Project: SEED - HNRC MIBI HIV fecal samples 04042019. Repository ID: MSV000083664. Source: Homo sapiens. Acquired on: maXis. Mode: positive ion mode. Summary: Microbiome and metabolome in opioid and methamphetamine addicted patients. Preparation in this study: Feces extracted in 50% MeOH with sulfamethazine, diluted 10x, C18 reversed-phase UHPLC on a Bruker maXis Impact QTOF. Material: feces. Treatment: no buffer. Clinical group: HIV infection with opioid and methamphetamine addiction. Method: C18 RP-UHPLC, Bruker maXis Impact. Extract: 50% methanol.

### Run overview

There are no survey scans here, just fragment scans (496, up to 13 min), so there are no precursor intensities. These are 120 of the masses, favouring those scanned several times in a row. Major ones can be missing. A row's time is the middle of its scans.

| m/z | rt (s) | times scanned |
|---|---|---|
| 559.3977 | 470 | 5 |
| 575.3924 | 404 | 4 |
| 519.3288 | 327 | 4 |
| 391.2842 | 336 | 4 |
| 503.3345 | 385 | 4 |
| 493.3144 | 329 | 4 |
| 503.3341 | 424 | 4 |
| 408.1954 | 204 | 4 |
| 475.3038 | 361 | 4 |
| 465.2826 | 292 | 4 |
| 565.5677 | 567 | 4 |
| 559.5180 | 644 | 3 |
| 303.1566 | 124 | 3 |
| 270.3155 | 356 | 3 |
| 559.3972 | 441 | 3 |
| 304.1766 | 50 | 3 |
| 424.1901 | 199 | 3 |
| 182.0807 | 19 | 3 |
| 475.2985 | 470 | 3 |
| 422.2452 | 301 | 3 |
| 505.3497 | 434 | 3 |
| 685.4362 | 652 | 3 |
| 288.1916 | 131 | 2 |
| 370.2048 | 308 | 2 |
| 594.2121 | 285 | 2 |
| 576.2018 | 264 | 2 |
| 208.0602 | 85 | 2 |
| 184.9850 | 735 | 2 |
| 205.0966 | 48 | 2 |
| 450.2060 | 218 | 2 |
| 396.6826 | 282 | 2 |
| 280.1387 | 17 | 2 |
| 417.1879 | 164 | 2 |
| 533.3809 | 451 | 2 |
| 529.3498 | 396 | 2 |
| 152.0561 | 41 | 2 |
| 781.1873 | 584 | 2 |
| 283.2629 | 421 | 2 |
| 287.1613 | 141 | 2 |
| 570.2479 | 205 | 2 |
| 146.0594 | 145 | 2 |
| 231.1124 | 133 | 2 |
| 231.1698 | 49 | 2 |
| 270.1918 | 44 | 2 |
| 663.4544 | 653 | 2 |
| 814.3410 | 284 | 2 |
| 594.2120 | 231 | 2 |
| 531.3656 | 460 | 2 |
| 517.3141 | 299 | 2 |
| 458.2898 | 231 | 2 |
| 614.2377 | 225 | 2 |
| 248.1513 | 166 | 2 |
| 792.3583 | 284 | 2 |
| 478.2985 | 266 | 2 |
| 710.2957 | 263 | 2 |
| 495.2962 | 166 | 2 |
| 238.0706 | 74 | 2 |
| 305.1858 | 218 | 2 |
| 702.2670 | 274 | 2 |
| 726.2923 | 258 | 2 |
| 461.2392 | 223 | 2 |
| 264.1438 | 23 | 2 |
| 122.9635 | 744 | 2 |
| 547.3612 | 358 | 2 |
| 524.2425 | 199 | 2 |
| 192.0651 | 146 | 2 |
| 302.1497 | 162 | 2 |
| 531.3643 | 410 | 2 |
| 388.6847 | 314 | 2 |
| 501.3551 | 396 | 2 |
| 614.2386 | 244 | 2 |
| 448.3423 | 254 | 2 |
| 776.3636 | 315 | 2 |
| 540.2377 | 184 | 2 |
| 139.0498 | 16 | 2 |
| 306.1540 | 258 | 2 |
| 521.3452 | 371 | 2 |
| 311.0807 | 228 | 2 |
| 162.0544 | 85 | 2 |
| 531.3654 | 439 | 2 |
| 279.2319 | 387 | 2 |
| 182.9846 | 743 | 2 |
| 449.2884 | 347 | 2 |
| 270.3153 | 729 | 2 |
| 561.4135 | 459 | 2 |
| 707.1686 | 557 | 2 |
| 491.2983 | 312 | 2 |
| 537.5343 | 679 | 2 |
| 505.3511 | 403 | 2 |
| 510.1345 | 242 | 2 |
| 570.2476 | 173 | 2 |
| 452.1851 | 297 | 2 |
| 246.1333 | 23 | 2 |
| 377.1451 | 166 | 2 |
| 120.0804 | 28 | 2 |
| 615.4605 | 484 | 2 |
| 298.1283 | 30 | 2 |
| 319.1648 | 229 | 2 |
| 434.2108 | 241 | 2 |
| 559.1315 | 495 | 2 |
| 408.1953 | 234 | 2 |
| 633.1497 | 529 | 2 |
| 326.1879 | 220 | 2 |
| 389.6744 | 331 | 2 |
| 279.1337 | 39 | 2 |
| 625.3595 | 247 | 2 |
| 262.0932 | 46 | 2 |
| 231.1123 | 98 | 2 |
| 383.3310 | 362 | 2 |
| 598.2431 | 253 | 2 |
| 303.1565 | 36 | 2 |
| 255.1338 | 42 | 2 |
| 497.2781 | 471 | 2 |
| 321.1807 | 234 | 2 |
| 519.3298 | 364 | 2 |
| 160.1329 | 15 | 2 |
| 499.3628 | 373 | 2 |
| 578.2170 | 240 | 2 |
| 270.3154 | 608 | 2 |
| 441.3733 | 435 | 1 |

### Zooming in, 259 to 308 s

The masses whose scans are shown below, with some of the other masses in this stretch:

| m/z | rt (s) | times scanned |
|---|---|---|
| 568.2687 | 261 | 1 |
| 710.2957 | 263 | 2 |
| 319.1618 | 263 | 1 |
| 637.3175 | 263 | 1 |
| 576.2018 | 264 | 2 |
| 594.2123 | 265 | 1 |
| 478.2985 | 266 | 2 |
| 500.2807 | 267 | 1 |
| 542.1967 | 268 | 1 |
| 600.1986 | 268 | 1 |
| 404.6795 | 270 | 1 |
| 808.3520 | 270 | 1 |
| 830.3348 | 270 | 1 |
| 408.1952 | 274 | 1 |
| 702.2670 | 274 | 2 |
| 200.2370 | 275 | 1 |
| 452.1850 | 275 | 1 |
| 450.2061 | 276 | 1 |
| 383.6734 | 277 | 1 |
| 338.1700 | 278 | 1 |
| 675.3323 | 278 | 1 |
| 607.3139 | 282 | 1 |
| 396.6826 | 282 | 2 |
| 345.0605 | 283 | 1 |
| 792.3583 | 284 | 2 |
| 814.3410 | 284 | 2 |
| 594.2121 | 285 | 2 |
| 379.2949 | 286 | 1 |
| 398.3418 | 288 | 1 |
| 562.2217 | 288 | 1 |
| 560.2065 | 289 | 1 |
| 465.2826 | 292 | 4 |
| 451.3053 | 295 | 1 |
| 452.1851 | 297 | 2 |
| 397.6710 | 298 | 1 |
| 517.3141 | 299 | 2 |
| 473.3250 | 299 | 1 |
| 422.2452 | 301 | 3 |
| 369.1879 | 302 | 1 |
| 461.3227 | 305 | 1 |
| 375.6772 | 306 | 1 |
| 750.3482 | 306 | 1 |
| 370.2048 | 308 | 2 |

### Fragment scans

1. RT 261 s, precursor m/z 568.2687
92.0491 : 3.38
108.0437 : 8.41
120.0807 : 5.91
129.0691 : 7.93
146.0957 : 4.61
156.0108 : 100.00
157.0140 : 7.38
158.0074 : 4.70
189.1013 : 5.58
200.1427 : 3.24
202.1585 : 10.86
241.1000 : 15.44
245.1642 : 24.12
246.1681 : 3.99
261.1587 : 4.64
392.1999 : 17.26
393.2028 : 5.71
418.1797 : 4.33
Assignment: Ion C27H42N3O8S+, likely [M+H]+ of C27H41N3O8S; structure open. Confidence 0.70.
Annotated peaks:
  m/z 108.0437 C6H6NO+
  m/z 120.0807 C8H10N+
  m/z 129.0691 C10H9+
  m/z 146.0957 C10H12N+
  m/z 156.0108 C6H6NO2S+
  m/z 158.0074 C5H4NO5+
  m/z 189.1013 C11H13N2O+
  m/z 202.1585 C14H20N+
  m/z 245.1642 C15H21N2O+
  m/z 261.1587 C15H21N2O2+

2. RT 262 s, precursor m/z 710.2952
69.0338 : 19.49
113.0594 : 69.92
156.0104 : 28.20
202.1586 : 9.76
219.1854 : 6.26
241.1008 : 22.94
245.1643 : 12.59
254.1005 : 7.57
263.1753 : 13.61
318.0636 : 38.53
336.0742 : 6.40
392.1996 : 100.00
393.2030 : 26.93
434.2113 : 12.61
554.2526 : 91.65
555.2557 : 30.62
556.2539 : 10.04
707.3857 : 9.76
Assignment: Small ions: 113.0594 C6H9O2+, 69.0338 C4H5O+. Formula: undetermined. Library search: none.

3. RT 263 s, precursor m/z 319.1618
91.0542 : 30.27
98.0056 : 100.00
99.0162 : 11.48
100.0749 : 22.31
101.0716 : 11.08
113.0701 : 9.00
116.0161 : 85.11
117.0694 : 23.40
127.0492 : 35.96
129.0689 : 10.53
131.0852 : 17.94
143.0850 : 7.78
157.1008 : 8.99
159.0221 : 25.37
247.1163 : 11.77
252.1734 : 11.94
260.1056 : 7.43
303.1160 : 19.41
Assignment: Small ions: 131.0852 C10H11+, 127.0492 C5H7N2O2+, 117.0694 C9H9+, 113.0701 C5H9N2O+, 91.0542 C7H7+. Formula: undetermined. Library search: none.

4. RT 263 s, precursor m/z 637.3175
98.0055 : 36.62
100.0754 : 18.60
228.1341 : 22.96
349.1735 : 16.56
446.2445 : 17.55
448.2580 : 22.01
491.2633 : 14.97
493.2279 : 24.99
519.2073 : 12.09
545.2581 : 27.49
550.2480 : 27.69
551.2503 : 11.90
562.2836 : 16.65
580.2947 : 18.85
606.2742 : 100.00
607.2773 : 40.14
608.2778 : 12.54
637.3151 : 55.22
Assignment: Likely CNC(=O)NC(CCN1CCOCC1)C(=O)NC(CCC(Cc1ccccc1)NC(=O)OCc1cncs1)Cc1ccccc1 (C33H44N6O5S, [M+H]+). Confidence 0.79.
Ranked candidates for C33H44N6O5S [M+H]+:
  CNC(=O)NC(CCN1CCOCC1)C(=O)NC(CCC(Cc1ccccc1)NC(=O)OCc1cncs1)Cc1ccccc1, p=79%
  none of these, p=21%
Annotated peaks:
  m/z 98.0055 C4H4NS+ from *Cc1cncs1
  m/z 100.0754 C5H10NO+ methylene-morpholinium
  m/z 228.1341 C10H18N3O3+ from *C(=O)C(CCN1CCOCC1)NC(=O)NC
  m/z 491.2633 C28H35N4O4+
  m/z 545.2581 C31H37N4O3S+ (C2H8N2O2 lost)
  m/z 550.2480 C29H36N5O4S+ (C4H9NO lost)
  m/z 562.2836 C31H40N5O3S+ (C2H5NO2 lost)
  m/z 580.2947 C31H42N5O4S+ (C2H3NO lost)
  m/z 606.2742 C32H40N5O5S+ (CH5N lost)
  m/z 637.3151 C33H45N6O5S+ precursor

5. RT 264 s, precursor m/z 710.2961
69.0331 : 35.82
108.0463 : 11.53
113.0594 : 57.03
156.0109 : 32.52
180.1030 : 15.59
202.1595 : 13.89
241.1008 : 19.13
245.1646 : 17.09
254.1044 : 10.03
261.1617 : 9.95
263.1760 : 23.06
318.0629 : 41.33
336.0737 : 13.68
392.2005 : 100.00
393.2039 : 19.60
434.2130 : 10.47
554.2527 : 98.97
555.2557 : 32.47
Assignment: Small ions: 113.0594 C6H9O2+. Formula: undetermined. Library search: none.

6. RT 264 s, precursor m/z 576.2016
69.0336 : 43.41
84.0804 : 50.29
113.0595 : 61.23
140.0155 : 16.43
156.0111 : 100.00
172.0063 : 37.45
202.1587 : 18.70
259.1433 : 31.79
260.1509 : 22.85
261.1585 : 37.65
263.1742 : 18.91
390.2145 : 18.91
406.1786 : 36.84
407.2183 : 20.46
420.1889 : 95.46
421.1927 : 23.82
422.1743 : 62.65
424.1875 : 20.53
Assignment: Small ions: 113.0595 C6H9O2+, 84.0804 C5H10N+, 69.0336 C4H5O+. Formula: undetermined. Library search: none.

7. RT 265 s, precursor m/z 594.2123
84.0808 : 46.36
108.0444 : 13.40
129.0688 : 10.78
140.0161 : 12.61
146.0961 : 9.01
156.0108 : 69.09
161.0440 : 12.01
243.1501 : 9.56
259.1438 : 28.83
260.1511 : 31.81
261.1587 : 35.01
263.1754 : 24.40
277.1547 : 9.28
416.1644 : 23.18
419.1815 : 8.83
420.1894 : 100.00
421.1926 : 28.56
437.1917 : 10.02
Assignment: Small ions: 146.0961 C10H12N+, 129.0688 C10H9+, 108.0444 C6H6NO+, 84.0808 C5H10N+. Candidate ion formulas, none certain: C27H36N3O10S+ 0.08. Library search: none.

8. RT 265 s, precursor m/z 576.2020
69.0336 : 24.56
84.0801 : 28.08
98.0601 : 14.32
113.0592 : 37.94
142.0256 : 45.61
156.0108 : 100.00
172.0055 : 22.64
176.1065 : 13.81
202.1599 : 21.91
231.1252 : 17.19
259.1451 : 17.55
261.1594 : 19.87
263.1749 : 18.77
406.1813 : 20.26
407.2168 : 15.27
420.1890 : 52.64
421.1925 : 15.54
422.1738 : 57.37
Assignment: Small ions: 98.0601 C5H8NO+, 84.0801 C5H10N+, 69.0336 C4H5O+. Formula: undetermined. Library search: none.

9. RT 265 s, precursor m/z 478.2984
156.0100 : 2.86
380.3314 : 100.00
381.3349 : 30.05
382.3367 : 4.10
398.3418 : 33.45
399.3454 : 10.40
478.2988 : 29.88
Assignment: Ion formula probably C27H44NO4S+. Confidence 0.63. Likely class: Steroids and steroid derivatives.
Annotated peaks:
  m/z 380.3314 C27H42N+ (H2O4S lost)
  m/z 398.3418 C27H44NO+ (SO3 lost)

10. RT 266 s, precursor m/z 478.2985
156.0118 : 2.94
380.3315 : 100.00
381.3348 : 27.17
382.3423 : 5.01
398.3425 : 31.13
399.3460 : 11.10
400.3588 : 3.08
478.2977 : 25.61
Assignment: Ion formula probably C27H44NO4S+. Confidence 0.63. Likely class: Steroids and steroid derivatives.
Annotated peaks:
  m/z 380.3315 C27H42N+ (H2O4S lost)
  m/z 398.3425 C27H44NO+ (SO3 lost)
  m/z 478.2977 C27H44NO4S+ precursor

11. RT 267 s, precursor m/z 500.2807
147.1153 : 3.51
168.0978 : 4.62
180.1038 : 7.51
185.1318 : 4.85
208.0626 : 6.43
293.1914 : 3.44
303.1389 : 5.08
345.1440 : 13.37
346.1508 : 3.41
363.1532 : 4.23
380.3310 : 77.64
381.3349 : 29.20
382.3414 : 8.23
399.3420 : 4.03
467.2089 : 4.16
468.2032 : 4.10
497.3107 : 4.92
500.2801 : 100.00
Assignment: Ion formula probably C27H43NNaO4S+. This scan alone may not settle the call.

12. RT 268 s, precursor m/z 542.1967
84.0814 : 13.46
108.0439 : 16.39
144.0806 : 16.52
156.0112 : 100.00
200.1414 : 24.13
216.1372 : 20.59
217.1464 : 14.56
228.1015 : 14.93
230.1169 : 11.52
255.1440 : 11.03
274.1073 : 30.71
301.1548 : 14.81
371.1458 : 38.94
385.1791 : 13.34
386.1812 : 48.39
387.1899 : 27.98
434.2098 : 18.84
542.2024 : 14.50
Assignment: Small ions: 144.0806 C10H10N+, 84.0814 C5H10N+. Formula: undetermined. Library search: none.

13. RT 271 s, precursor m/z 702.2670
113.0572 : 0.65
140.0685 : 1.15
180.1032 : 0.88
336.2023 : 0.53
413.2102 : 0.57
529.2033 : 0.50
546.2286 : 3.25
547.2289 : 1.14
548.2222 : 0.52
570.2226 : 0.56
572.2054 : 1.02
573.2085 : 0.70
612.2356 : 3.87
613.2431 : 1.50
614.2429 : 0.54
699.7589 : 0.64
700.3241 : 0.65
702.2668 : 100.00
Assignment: Losses from the precursor: C5H8O4 to 570.2226. Formula: undetermined. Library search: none.

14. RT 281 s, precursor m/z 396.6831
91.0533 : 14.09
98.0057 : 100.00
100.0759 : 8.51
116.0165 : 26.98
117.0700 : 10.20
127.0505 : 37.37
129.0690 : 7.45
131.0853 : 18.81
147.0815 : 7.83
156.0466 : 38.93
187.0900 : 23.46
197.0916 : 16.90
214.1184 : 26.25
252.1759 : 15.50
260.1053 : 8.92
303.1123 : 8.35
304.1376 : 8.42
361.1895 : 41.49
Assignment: Small ions: 131.0853 C10H11+, 129.0690 C10H9+, 117.0700 C9H9+, 100.0759 C5H10NO+, 91.0533 C7H7+. Formula: undetermined. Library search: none.

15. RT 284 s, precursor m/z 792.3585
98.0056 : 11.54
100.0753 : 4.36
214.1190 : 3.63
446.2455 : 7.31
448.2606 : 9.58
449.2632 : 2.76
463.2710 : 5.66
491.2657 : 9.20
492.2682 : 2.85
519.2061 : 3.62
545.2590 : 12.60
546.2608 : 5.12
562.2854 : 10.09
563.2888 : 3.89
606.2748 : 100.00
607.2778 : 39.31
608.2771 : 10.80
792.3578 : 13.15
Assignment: [M+H]+ of C40H53N7O6S2; best candidate, uncertain: CN(Cc1csc(C(C)(C)O)n1)C(=O)NC(CCN1CCOCC1)C(=O)NC(CCC(Cc1ccccc1)NC(=O)OCc1cncs1)Cc1ccccc1. Confidence 0.60. Likely class: Carboxylic acids and derivatives.
Ranked candidates for C40H53N7O6S2 [M+H]+:
  CN(Cc1csc(C(C)(C)O)n1)C(=O)NC(CCN1CCOCC1)C(=O)NC(CCC(Cc1ccccc1)NC(=O)OCc1cncs1)Cc1ccccc1, p=60%
  CC(CO)c1nc(CN(C)C(=O)NC(CCN2CCOCC2)C(=O)NC(CCC(Cc2ccccc2)NC(=O)OCc2cncs2)Cc2ccccc2)cs1 (in silico), p=4%
  none of these, p=36%
Annotated peaks:
  m/z 98.0056 C4H4NS+
  m/z 100.0753 C5H10NO+
  m/z 792.3578 C40H54N7O6S2+ precursor

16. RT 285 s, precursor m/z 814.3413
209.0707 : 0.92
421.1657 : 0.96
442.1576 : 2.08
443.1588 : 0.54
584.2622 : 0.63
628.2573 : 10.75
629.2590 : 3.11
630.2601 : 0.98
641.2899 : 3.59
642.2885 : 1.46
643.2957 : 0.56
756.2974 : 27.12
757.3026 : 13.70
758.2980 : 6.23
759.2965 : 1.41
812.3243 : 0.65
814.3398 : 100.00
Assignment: Appears at about the same time as scan 15, and the two masses fit one molecule, C40H53N7O6S2, as [M+H]+ there and [M+Na]+ here. So this ion is probably C40H53N7NaO6S2+.
Annotated peaks:
  m/z 757.3026 C39H50N4NaO6S2+ (CH3N3 lost)
  m/z 814.3398 C40H53N7NaO6S2+ precursor

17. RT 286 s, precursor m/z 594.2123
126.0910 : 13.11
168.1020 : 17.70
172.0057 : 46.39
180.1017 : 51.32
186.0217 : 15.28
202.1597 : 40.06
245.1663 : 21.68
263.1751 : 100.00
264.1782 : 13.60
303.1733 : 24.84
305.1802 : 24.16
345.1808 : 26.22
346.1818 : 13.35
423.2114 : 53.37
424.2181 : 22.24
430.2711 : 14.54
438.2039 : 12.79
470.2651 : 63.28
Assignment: Small ions: 168.1020 C9H14NO2+, 126.0910 C7H12NO+. Formula: undetermined. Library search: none.

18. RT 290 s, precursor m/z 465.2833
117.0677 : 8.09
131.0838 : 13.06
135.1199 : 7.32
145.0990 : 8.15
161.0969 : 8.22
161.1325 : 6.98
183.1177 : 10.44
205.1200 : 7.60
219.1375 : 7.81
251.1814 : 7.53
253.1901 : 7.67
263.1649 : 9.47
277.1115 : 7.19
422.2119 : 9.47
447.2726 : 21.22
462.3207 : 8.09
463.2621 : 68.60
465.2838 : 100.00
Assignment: Ion formula probably C26H41O7+.

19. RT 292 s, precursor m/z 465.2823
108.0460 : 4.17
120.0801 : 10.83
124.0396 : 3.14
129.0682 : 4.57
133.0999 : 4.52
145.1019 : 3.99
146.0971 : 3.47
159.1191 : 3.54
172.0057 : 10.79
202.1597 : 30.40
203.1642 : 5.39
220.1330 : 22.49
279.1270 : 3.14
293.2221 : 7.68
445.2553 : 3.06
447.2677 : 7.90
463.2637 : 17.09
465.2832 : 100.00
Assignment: Small ions: 133.0999 C10H13+, 124.0396 C6H6NO2+, 120.0801 C8H10N+. Formula: undetermined. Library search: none.

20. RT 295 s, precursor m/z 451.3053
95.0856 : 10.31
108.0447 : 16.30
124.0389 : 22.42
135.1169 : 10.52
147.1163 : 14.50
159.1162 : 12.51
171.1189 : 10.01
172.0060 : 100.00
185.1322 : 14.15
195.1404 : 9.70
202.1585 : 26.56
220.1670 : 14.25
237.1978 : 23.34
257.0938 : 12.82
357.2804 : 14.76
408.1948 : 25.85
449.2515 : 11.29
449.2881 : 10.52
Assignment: Small ions: 159.1162 C12H15+, 147.1163 C11H15+, 135.1169 C10H15+, 124.0389 C6H6NO2+, 108.0447 C6H6NO+, 95.0856 C7H11+. Formula: undetermined. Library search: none.

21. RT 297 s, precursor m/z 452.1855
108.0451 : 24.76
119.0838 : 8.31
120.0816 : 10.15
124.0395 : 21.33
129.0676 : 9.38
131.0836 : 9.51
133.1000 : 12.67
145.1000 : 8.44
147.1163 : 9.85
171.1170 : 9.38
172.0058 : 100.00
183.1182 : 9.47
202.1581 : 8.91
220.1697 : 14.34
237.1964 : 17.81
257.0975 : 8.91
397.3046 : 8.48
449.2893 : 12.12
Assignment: Small ions: 171.1170 C13H15+, 147.1163 C11H15+, 145.1000 C11H13+, 133.1000 C10H13+, 124.0395 C6H6NO2+. Formula: undetermined. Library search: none.

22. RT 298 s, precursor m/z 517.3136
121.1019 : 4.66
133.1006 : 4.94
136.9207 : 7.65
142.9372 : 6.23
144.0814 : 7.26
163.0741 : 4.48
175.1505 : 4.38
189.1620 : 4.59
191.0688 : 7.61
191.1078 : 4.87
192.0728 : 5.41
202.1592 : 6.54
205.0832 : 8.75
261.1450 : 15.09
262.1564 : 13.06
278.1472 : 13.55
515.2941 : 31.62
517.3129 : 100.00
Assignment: Ion formula probably C28H46NaO7+.

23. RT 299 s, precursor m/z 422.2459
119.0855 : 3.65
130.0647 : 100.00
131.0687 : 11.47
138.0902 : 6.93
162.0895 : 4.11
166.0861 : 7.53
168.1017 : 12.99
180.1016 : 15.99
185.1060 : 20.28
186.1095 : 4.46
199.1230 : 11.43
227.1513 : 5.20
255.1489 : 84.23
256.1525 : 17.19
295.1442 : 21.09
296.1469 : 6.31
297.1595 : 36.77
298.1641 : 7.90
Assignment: Ion C25H32N3O3+, likely [M+H]+ of C25H31N3O3; structure open. This scan alone may not settle the call. Confidence 0.72.
Annotated peaks:
  m/z 130.0647 C9H8N+
  m/z 138.0902 C8H12NO+
  m/z 166.0861 C9H12NO2+
  m/z 168.1017 C9H14NO2+
  m/z 180.1016 C10H14NO2+
  m/z 185.1060 C12H13N2+
  m/z 199.1230 C13H15N2+
  m/z 255.1489 C16H19N2O+
  m/z 295.1442 C18H19N2O2+
  m/z 297.1595 C18H21N2O2+

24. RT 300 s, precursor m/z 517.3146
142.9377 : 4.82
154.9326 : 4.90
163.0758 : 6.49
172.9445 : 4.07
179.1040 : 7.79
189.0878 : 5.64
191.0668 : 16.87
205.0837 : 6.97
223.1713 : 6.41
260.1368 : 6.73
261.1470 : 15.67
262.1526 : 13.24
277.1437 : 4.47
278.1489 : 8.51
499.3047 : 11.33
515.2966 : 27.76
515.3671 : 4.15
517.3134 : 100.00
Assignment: Losses from the precursor: H2O to 499.3047. Formula: undetermined. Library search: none.

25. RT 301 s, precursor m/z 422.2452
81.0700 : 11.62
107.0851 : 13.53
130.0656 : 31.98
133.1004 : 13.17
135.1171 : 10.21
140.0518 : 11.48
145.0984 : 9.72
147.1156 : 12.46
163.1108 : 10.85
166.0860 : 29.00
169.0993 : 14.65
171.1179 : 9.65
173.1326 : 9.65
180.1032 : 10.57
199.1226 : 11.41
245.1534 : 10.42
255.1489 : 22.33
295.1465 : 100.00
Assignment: Ion C25H32N3O3+, likely [M+H]+ of C25H31N3O3; structure open. This scan alone may not settle the call. Confidence 0.81.
Annotated peaks:
  m/z 81.0700 C6H9+
  m/z 107.0851 C8H11+
  m/z 130.0656 C9H8N+
  m/z 133.1004 C10H13+
  m/z 135.1171 C10H15+
  m/z 147.1156 C11H15+
  m/z 163.1108 C11H15O+
  m/z 166.0860 C9H12NO2+
  m/z 173.1326 C13H17+
  m/z 199.1226 C13H15N2+
  m/z 245.1534 C16H21O2+
  m/z 255.1489 C16H19N2O+
  m/z 295.1465 C23H19+

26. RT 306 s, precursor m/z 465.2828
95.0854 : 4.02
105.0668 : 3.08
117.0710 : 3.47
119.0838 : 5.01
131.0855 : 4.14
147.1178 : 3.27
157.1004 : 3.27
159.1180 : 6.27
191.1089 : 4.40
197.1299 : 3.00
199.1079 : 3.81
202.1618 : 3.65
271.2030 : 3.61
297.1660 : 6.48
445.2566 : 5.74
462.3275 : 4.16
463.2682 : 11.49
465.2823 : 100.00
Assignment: Small ions: 157.1004 C12H13+, 131.0855 C10H11+, 95.0854 C7H11+. Formula: undetermined. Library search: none.

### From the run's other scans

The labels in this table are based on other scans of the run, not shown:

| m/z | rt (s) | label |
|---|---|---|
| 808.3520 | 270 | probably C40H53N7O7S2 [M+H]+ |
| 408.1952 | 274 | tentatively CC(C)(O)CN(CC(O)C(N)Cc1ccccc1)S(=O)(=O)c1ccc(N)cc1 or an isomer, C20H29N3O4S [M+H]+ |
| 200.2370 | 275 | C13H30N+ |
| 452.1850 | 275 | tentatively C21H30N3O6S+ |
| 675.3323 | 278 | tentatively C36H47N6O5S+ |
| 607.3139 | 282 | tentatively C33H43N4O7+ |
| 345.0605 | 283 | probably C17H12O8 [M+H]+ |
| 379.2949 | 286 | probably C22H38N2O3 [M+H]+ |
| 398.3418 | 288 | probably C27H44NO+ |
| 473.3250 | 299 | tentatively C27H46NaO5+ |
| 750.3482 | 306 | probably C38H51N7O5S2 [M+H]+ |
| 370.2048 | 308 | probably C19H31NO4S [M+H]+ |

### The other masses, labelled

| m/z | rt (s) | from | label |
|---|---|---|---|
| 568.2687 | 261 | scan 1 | probably C27H41N3O8S [M+H]+ |
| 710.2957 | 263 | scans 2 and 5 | unassigned |
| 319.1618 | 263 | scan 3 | unassigned |
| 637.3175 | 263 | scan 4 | likely CNC(=O)NC(CCN1CCOCC1)C(=O)NC(CCC(Cc1ccccc1)NC(=O)OCc1cncs1)Cc1ccccc1, C33H44N6O5S [M+H]+ |
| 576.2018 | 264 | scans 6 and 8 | unassigned |
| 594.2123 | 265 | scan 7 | unassigned |
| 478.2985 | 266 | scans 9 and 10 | tentatively C27H44NO4S+ |
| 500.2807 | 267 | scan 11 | tentatively C27H43NNaO4S+ |
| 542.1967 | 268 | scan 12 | unassigned |
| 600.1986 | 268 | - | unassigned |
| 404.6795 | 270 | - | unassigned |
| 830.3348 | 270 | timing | probably [M+Na]+ of the molecule that gives 808.3520 (C40H53N7O7S2) |
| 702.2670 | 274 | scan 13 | unassigned |
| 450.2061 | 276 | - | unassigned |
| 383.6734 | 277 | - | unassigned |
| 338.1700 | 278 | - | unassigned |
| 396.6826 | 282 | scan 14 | unassigned |
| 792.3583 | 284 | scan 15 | tentatively CN(Cc1csc(C(C)(C)O)n1)C(=O)NC(CCN1CCOCC1)C(=O)NC(CCC(Cc1ccccc1)NC(=O)OCc1cncs1)Cc1ccccc1, C40H53N7O6S2 [M+H]+ |
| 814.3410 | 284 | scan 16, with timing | probably [M+Na]+ of the molecule that gives 792.3583 (C40H53N7O6S2) |
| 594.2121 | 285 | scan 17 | unassigned |
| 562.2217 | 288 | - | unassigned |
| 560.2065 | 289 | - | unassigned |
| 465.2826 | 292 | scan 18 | tentatively C26H41O7+ |
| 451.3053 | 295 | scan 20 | unassigned |
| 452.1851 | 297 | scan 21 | unassigned |
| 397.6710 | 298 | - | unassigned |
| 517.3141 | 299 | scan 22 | tentatively C28H46NaO7+ |
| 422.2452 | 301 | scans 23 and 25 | probably C25H31N3O3 [M+H]+ |
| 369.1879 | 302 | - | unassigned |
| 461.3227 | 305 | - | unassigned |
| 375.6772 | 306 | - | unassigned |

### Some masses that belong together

- At 270 s, 2 masses probably come from one molecule, C40H53N7O7S2: 808.3520 [M+H]+ and 830.3348 [M+Na]+.
- At 284 s, 2 masses probably come from one molecule, tentatively CN(Cc1csc(C(C)(C)O)n1)C(=O)NC(CCN1CCOCC1)C(=O)NC(CCC(Cc1ccccc1)NC(=O)OCc1cncs1)Cc1ccccc1 (C40H53N7O6S2): 792.3583 [M+H]+ and 814.3410 [M+Na]+.